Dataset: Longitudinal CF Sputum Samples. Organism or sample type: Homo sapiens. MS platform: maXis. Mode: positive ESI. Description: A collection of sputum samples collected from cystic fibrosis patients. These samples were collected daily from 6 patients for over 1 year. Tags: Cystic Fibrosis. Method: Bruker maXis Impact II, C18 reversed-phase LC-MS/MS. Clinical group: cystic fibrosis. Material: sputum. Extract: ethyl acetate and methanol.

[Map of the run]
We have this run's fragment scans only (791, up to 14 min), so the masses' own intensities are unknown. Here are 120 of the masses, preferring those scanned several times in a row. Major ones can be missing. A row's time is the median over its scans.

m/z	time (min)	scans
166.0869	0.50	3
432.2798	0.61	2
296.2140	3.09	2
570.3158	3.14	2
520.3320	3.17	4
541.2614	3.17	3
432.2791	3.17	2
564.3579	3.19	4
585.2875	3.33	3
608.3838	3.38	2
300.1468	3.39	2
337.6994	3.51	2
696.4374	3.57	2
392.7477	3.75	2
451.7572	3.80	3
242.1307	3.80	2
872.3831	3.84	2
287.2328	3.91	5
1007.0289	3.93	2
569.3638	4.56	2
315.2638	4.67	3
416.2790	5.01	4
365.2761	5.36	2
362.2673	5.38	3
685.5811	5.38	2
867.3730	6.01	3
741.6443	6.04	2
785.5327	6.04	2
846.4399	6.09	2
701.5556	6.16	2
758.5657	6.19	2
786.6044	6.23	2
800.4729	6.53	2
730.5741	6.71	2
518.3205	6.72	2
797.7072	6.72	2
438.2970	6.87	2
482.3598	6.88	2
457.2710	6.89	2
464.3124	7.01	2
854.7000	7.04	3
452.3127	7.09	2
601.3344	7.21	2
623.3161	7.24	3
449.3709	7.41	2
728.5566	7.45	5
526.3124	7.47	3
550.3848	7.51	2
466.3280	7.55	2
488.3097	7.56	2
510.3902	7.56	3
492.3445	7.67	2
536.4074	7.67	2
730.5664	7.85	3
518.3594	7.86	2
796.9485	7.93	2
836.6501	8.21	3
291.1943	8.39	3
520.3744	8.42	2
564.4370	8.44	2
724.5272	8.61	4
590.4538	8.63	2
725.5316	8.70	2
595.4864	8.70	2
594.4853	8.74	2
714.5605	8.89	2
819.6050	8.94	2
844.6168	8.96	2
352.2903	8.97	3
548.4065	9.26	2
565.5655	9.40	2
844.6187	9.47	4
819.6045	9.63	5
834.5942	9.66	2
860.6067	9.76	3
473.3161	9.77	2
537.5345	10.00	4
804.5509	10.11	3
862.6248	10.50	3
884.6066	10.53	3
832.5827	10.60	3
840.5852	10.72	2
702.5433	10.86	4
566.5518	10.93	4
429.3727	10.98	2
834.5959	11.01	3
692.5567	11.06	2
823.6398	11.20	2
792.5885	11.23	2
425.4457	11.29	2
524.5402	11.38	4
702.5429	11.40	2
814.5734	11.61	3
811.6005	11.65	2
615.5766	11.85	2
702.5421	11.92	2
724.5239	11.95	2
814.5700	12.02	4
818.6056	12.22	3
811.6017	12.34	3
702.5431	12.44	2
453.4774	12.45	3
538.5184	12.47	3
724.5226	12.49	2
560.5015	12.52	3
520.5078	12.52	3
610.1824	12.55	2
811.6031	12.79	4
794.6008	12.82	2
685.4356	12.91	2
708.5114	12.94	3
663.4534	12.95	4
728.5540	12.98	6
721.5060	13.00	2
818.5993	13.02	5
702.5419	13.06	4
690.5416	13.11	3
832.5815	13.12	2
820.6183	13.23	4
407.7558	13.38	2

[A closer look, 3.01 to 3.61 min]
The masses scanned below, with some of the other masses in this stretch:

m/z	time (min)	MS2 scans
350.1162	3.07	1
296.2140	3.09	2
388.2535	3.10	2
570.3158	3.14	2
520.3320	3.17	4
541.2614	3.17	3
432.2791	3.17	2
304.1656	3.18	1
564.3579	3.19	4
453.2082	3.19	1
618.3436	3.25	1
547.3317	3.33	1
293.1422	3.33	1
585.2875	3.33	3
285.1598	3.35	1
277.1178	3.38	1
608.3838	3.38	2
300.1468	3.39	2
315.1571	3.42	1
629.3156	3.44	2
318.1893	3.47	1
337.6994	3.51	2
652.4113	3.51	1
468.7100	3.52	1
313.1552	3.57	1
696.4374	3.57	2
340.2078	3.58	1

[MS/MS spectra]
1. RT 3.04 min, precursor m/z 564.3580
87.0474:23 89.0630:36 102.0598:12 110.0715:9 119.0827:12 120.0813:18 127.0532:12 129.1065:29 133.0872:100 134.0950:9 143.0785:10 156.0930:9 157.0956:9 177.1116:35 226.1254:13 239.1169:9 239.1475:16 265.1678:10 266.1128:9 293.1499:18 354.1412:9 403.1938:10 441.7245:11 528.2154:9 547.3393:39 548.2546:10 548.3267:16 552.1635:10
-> Likely dodecaethylene glycol, OCCOCCOCCOCCOCCOCCOCCOCCOCCOCCOCCOCCO (C24H50O13, [M+NH4]+).

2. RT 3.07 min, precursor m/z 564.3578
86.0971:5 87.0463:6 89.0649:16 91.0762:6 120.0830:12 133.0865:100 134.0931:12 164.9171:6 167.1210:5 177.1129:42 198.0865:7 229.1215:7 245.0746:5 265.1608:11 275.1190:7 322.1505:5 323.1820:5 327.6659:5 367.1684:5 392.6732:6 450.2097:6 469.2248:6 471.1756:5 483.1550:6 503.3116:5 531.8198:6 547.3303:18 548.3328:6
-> Likely dodecaethylene glycol, OCCOCCOCCOCCOCCOCCOCCOCCOCCOCCOCCOCCO (C24H50O13, [M+NH4]+). Class: Organooxygen compounds.
Candidates for C24H50O13 [M+NH4]+, with the chance of each: dodecaethylene glycol, OCCOCCOCCOCCOCCOCCOCCOCCOCCOCCOCCOCCO (0.82); OCCOCCOCCOCCOCCOCCCCOCCOCCOCCOCCOCCOO (0.05); COC(COCCOCCOCCOCCOCCOCCOCCOCCOCCOCCO)OC (0.03); other (0.10)
Annotated peaks: 91.0762 C4H11O2+ (*CCOCCO); 133.0865 C6H13O3+ (*CCOCCOCCO); 177.1129 C8H17O4+ (*CCOCCOCCOCCO); 265.1608 C19H21O+

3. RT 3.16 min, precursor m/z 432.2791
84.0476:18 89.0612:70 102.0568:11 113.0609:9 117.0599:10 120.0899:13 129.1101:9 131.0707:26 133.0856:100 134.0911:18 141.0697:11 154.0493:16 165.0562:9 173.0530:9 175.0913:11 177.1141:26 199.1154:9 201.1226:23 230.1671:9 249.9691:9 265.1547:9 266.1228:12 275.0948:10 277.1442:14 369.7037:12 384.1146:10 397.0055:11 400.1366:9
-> Composition C18H42NO10+; not identified further. A better scan would help confirm this. Some main peaks are unassigned, so the spectrum may be mixed.

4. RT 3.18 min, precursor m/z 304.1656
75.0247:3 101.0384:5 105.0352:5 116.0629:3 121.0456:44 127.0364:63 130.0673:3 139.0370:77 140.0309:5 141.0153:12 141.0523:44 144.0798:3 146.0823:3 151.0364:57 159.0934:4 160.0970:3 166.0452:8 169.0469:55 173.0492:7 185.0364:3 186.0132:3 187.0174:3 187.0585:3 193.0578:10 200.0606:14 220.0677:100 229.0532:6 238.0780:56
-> Ion formula probably C16H22N3O3+. A better scan would help confirm this.

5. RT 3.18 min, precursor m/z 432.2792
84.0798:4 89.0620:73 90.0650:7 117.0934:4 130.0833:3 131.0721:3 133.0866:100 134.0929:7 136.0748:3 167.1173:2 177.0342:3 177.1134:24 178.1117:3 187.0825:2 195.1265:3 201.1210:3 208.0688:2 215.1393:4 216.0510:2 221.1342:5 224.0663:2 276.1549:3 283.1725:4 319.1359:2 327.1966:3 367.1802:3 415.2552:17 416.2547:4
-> Ion formula probably C18H42NO10+. A better scan would help confirm this.
Annotated peaks: 133.0866 C6H13O3+; 177.1134 C8H17O4+; 221.1342 C17H17+; 415.2552 C18H39O10+

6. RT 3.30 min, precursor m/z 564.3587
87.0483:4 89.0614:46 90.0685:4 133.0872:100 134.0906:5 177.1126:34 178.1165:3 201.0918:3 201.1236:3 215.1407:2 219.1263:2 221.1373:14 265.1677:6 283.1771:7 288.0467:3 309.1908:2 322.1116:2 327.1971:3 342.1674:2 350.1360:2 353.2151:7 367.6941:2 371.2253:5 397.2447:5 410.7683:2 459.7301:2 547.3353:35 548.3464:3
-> [M+NH4]+ of C24H50O13; probably dodecaethylene glycol, OCCOCCOCCOCCOCCOCCOCCOCCOCCOCCOCCOCCO or a near isomer. Class: Organooxygen compounds.
Candidates for C24H50O13 [M+NH4]+, with the chance of each: dodecaethylene glycol, OCCOCCOCCOCCOCCOCCOCCOCCOCCOCCOCCOCCO (0.46); other (0.54)
Annotated peaks: 133.0872 C6H13O3+; 177.1126 C8H17O4+; 283.1771 C12H27O7+; 547.3353 C24H51O13+

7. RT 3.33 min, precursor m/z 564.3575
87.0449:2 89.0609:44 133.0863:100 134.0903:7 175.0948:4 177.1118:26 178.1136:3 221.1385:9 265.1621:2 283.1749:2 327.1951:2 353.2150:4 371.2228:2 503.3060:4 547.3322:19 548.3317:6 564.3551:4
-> dodecaethylene glycol, OCCOCCOCCOCCOCCOCCOCCOCCOCCOCCOCCOCCO or a close isomer (C24H50O13, [M+NH4]+). Class: Organooxygen compounds.
Candidates for C24H50O13 [M+NH4]+, with the chance of each: dodecaethylene glycol, OCCOCCOCCOCCOCCOCCOCCOCCOCCOCCOCCOCCO (0.47); other (0.53)
Annotated peaks: 89.0609 C4H9O2+; 133.0863 C6H13O3+; 177.1118 C8H17O4+; 221.1385 C10H21O5+; 503.3060 C22H47O12+; 547.3322 C24H51O13+; 548.3317 C23H50NO13+; 564.3551 precursor

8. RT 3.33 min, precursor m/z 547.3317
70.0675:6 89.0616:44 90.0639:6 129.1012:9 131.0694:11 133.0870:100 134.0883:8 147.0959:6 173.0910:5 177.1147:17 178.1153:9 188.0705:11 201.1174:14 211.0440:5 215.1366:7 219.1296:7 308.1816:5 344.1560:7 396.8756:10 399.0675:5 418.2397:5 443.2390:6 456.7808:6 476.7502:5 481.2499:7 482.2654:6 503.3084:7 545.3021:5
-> Likely dodecaethylene glycol, OCCOCCOCCOCCOCCOCCOCCOCCOCCOCCOCCOCCO (C24H50O13, [M+H]+). Class: Organooxygen compounds.
Candidates for C24H50O13 [M+H]+, with the chance of each: dodecaethylene glycol, OCCOCCOCCOCCOCCOCCOCCOCCOCCOCCOCCOCCO (0.82); OCCOCCOCCOCCOCCOCCCCOCCOCCOCCOCCOCCOO (0.08); other (0.10)
Annotated peaks: 133.0870 C6H13O3+ (*CCOCCOCCO); 503.3084 C22H47O12+

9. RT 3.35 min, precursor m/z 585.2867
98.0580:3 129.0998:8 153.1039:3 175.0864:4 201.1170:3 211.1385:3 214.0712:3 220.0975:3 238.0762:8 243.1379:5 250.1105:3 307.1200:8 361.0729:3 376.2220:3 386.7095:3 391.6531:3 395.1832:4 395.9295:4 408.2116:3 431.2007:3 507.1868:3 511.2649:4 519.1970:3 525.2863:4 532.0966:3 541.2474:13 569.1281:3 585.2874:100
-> Elutes with scan 8, and the two masses fit one molecule, C24H50O13, as [M+H]+ there and [M+K]+ here. That would make the ion C24H50KO13+.

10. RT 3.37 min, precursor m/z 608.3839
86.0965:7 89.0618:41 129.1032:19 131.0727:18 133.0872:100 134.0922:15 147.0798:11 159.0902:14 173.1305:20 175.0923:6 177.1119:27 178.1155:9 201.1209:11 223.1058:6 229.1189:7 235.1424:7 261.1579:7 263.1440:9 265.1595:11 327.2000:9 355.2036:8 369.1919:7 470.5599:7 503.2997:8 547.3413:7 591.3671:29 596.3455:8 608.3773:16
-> Likely HO-PEG13-OH, OCCOCCOCCOCCOCCOCCOCCOCCOCCOCCOCCOCCOCCO (C26H54O14, [M+NH4]+). Class: Organooxygen compounds.
Candidates for C26H54O14 [M+NH4]+, with the chance of each: HO-PEG13-OH, OCCOCCOCCOCCOCCOCCOCCOCCOCCOCCOCCOCCOCCO (0.85); other (0.15)
Annotated peaks: 133.0872 C6H13O3+ (*CCOCCOCCO); 177.1119 C8H17O4+ (*CCOCCOCCOCCO); 263.1440 C19H19O+; 265.1595 C19H21O+

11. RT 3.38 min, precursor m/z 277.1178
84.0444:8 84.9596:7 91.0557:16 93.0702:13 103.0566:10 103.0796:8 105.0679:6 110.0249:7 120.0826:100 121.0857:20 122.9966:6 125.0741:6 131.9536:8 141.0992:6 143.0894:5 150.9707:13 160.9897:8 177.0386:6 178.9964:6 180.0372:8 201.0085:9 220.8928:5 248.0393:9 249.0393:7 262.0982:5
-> C14H17N2O4+; most likely C14H16N2O4 as [M+H]+. No structure assigned. Some main peaks are unassigned, so the spectrum may be mixed.

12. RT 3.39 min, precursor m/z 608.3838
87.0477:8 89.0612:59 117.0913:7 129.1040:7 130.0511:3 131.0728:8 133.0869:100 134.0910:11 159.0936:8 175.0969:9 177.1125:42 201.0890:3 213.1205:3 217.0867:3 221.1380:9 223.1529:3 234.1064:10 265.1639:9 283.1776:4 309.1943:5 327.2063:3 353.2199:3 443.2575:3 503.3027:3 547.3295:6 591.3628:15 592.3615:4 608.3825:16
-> Likely HO-PEG13-OH, OCCOCCOCCOCCOCCOCCOCCOCCOCCOCCOCCOCCOCCO (C26H54O14, [M+NH4]+). A better scan would help confirm this.
Candidates for C26H54O14 [M+NH4]+, with the chance of each: HO-PEG13-OH, OCCOCCOCCOCCOCCOCCOCCOCCOCCOCCOCCOCCOCCO (0.79); other (0.21)
Annotated peaks: 117.0913 C6H13O2+; 133.0869 C6H13O3+ (*CCOCCOCCO); 175.0969 C8H15O4+; 177.1125 C8H17O4+ (*CCOCCOCCOCCO); 591.3628 C26H55O14+; 608.3825 precursor

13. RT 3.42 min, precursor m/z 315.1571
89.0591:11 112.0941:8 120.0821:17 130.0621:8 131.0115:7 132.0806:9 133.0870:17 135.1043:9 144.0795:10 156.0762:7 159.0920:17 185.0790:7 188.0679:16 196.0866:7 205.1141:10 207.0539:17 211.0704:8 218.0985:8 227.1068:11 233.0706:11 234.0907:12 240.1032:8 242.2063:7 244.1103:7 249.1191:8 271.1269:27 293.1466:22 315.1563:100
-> Small ions: 159.0920 C10H11N2+, 133.0870 C6H13O3+, 132.0806 C9H10N+.

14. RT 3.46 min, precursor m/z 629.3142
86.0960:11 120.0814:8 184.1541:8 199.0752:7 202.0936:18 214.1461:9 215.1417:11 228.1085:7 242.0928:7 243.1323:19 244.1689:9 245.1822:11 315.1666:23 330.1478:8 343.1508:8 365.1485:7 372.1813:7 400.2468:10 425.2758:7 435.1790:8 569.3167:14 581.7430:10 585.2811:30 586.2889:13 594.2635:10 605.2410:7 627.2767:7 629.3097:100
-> Appears at about the same time as scan 10, and together they fit one molecule, C26H54O14, as [M+NH4]+ there and [M+K]+ here. From this scan alone: Small ions: 120.0814 C8H10N+, 86.0960 C5H12N+.

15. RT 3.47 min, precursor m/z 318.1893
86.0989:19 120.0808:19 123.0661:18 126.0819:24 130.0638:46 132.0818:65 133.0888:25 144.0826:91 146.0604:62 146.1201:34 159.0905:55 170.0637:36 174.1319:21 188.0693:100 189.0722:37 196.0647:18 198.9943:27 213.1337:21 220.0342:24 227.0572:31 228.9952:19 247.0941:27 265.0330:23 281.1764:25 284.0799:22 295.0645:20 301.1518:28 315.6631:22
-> Small ions: 132.0818 C9H10N+, 120.0808 C8H10N+.

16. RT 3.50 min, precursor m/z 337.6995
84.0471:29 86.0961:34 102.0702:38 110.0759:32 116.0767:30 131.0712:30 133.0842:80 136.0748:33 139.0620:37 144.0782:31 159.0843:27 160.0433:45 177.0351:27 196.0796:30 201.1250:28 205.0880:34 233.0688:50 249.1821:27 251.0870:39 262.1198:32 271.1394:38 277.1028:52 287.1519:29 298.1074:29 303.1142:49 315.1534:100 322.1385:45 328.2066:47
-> Small ions: 131.0712 C6H11O3+, 86.0961 C5H12N+.

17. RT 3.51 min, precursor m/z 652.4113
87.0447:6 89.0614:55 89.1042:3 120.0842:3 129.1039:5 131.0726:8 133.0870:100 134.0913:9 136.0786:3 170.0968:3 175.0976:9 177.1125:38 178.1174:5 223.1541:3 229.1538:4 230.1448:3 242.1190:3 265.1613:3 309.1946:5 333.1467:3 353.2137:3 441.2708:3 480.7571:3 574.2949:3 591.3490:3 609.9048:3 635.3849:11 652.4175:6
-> Likely HO-PEG14-OH, OCCOCCOCCOCCOCCOCCOCCOCCOCCOCCOCCOCCOCCOCCO (C28H58O15, [M+NH4]+). Class: Organooxygen compounds.
Candidates for C28H58O15 [M+NH4]+, with the chance of each: HO-PEG14-OH, OCCOCCOCCOCCOCCOCCOCCOCCOCCOCCOCCOCCOCCOCCO (0.83); other (0.17)
Annotated peaks: 87.0447 C4H7O2+; 133.0870 C6H13O3+ (*CCOCCOCCO); 175.0976 C8H15O4+; 177.1125 C8H17O4+ (*CCOCCOCCOCCO); 635.3849 C28H59O15+; 652.4175 precursor

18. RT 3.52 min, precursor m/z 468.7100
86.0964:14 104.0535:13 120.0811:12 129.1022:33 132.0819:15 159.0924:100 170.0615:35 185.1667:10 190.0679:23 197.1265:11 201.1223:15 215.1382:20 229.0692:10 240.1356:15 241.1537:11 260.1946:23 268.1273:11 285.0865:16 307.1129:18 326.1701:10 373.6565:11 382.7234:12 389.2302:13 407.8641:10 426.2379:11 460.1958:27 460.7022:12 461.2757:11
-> Small ions: 159.0924 C10H11N2+, 132.0819 C9H10N+, 120.0811 C8H10N+, 86.0964 C5H12N+.

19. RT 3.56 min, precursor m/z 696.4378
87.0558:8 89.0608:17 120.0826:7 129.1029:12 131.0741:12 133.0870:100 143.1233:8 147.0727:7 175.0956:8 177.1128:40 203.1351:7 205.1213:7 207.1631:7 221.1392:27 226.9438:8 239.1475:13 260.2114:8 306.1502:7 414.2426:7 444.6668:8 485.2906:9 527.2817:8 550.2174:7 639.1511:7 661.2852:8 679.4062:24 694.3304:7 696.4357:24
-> Likely HO-PEG15-OH, OCCOCCOCCOCCOCCOCCOCCOCCOCCOCCOCCOCCOCCOCCOCCO (C30H62O16, [M+NH4]+). Class: Organooxygen compounds. A better scan would help confirm this.
Candidates for C30H62O16 [M+NH4]+, with the chance of each: HO-PEG15-OH, OCCOCCOCCOCCOCCOCCOCCOCCOCCOCCOCCOCCOCCOCCOCCO (0.79); other (0.21)
Annotated peaks: 89.0608 C4H9O2+ (*CCOCCO); 133.0870 C6H13O3+ (*CCOCCOCCO); 177.1128 C8H17O4+ (*CCOCCOCCOCCO); 221.1392 C10H21O5+ (*CCOCCOCCOCCOCCO); 306.1502 C20H20NO2+; 696.4357 precursor

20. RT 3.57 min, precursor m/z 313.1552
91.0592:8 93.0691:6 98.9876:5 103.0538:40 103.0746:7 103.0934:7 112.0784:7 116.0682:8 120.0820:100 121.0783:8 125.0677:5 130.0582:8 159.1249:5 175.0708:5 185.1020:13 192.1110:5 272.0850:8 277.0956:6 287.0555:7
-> [M+H]+ of C18H20N2O3; probably Phe-Phe, NC(Cc1ccccc1)C(=O)NC(Cc1ccccc1)C(=O)O or a near isomer. Class: Carboxylic acids and derivatives. A better scan would help confirm this.
Annotated peaks: 103.0538 C8H7+; 120.0820 C8H10N+

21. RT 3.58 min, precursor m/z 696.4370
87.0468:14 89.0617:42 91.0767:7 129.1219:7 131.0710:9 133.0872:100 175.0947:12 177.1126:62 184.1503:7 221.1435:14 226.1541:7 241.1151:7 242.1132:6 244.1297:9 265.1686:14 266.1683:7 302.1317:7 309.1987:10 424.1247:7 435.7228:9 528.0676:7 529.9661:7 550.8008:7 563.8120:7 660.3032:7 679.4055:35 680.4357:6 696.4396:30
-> Likely HO-PEG15-OH, OCCOCCOCCOCCOCCOCCOCCOCCOCCOCCOCCOCCOCCOCCOCCO (C30H62O16, [M+NH4]+). Class: Organooxygen compounds.
Candidates for C30H62O16 [M+NH4]+, with the chance of each: HO-PEG15-OH, OCCOCCOCCOCCOCCOCCOCCOCCOCCOCCOCCOCCOCCOCCOCCO (0.85); other (0.15)
Annotated peaks: 131.0710 C6H11O3+; 133.0872 C6H13O3+ (*CCOCCOCCO); 177.1126 C8H17O4+ (*CCOCCOCCOCCO); 265.1686 C15H23NO3+•; 696.4396 precursor

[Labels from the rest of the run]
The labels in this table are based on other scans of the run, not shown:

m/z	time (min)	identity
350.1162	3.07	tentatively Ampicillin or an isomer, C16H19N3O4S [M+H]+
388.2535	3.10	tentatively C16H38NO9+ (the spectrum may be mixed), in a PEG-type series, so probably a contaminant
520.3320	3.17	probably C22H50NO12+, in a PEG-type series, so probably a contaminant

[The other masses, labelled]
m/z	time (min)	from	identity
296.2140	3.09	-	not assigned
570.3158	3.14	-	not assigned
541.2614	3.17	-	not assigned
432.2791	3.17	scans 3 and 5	probably C18H42NO10+ (the spectrum may be mixed), in a PEG-type series, so probably a contaminant
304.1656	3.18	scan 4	tentatively C16H22N3O3+
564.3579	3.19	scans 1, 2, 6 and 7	likely dodecaethylene glycol, C24H50O13 [M+NH4]+, usually a lab contaminant
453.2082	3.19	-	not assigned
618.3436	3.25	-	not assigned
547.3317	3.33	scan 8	likely dodecaethylene glycol, C24H50O13 [M+H]+, usually a lab contaminant
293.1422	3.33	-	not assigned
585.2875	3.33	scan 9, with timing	probably [M+K]+ of the molecule that gives 547.3317 (likely dodecaethylene glycol), usually a lab contaminant
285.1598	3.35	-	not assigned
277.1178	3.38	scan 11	probably C14H16N2O4 [M+H]+ (the spectrum may be mixed)
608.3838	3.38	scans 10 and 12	likely HO-PEG13-OH, C26H54O14 [M+NH4]+, usually a lab contaminant
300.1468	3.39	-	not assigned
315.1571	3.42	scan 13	not assigned
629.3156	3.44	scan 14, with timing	probably [M+K]+ of the molecule that gives 608.3838 (likely HO-PEG13-OH), usually a lab contaminant
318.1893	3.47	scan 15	not assigned
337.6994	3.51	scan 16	not assigned
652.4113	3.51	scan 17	likely HO-PEG14-OH, C28H58O15 [M+NH4]+, usually a lab contaminant
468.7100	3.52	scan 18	not assigned
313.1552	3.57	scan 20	likely Phe-Phe or an isomer, C18H20N2O3 [M+H]+
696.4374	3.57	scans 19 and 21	likely HO-PEG15-OH, C30H62O16 [M+NH4]+, usually a lab contaminant
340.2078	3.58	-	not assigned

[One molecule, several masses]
- At 3.33 min, 2 masses probably come from one molecule, likely dodecaethylene glycol (C24H50O13), usually a lab contaminant: 547.3317 [M+H]+ and 585.2875 [M+K]+.
- At 3.38 min, 2 masses probably come from one molecule, likely HO-PEG13-OH (C26H54O14), usually a lab contaminant: 608.3838 [M+NH4]+ and 629.3156 [M+K]+.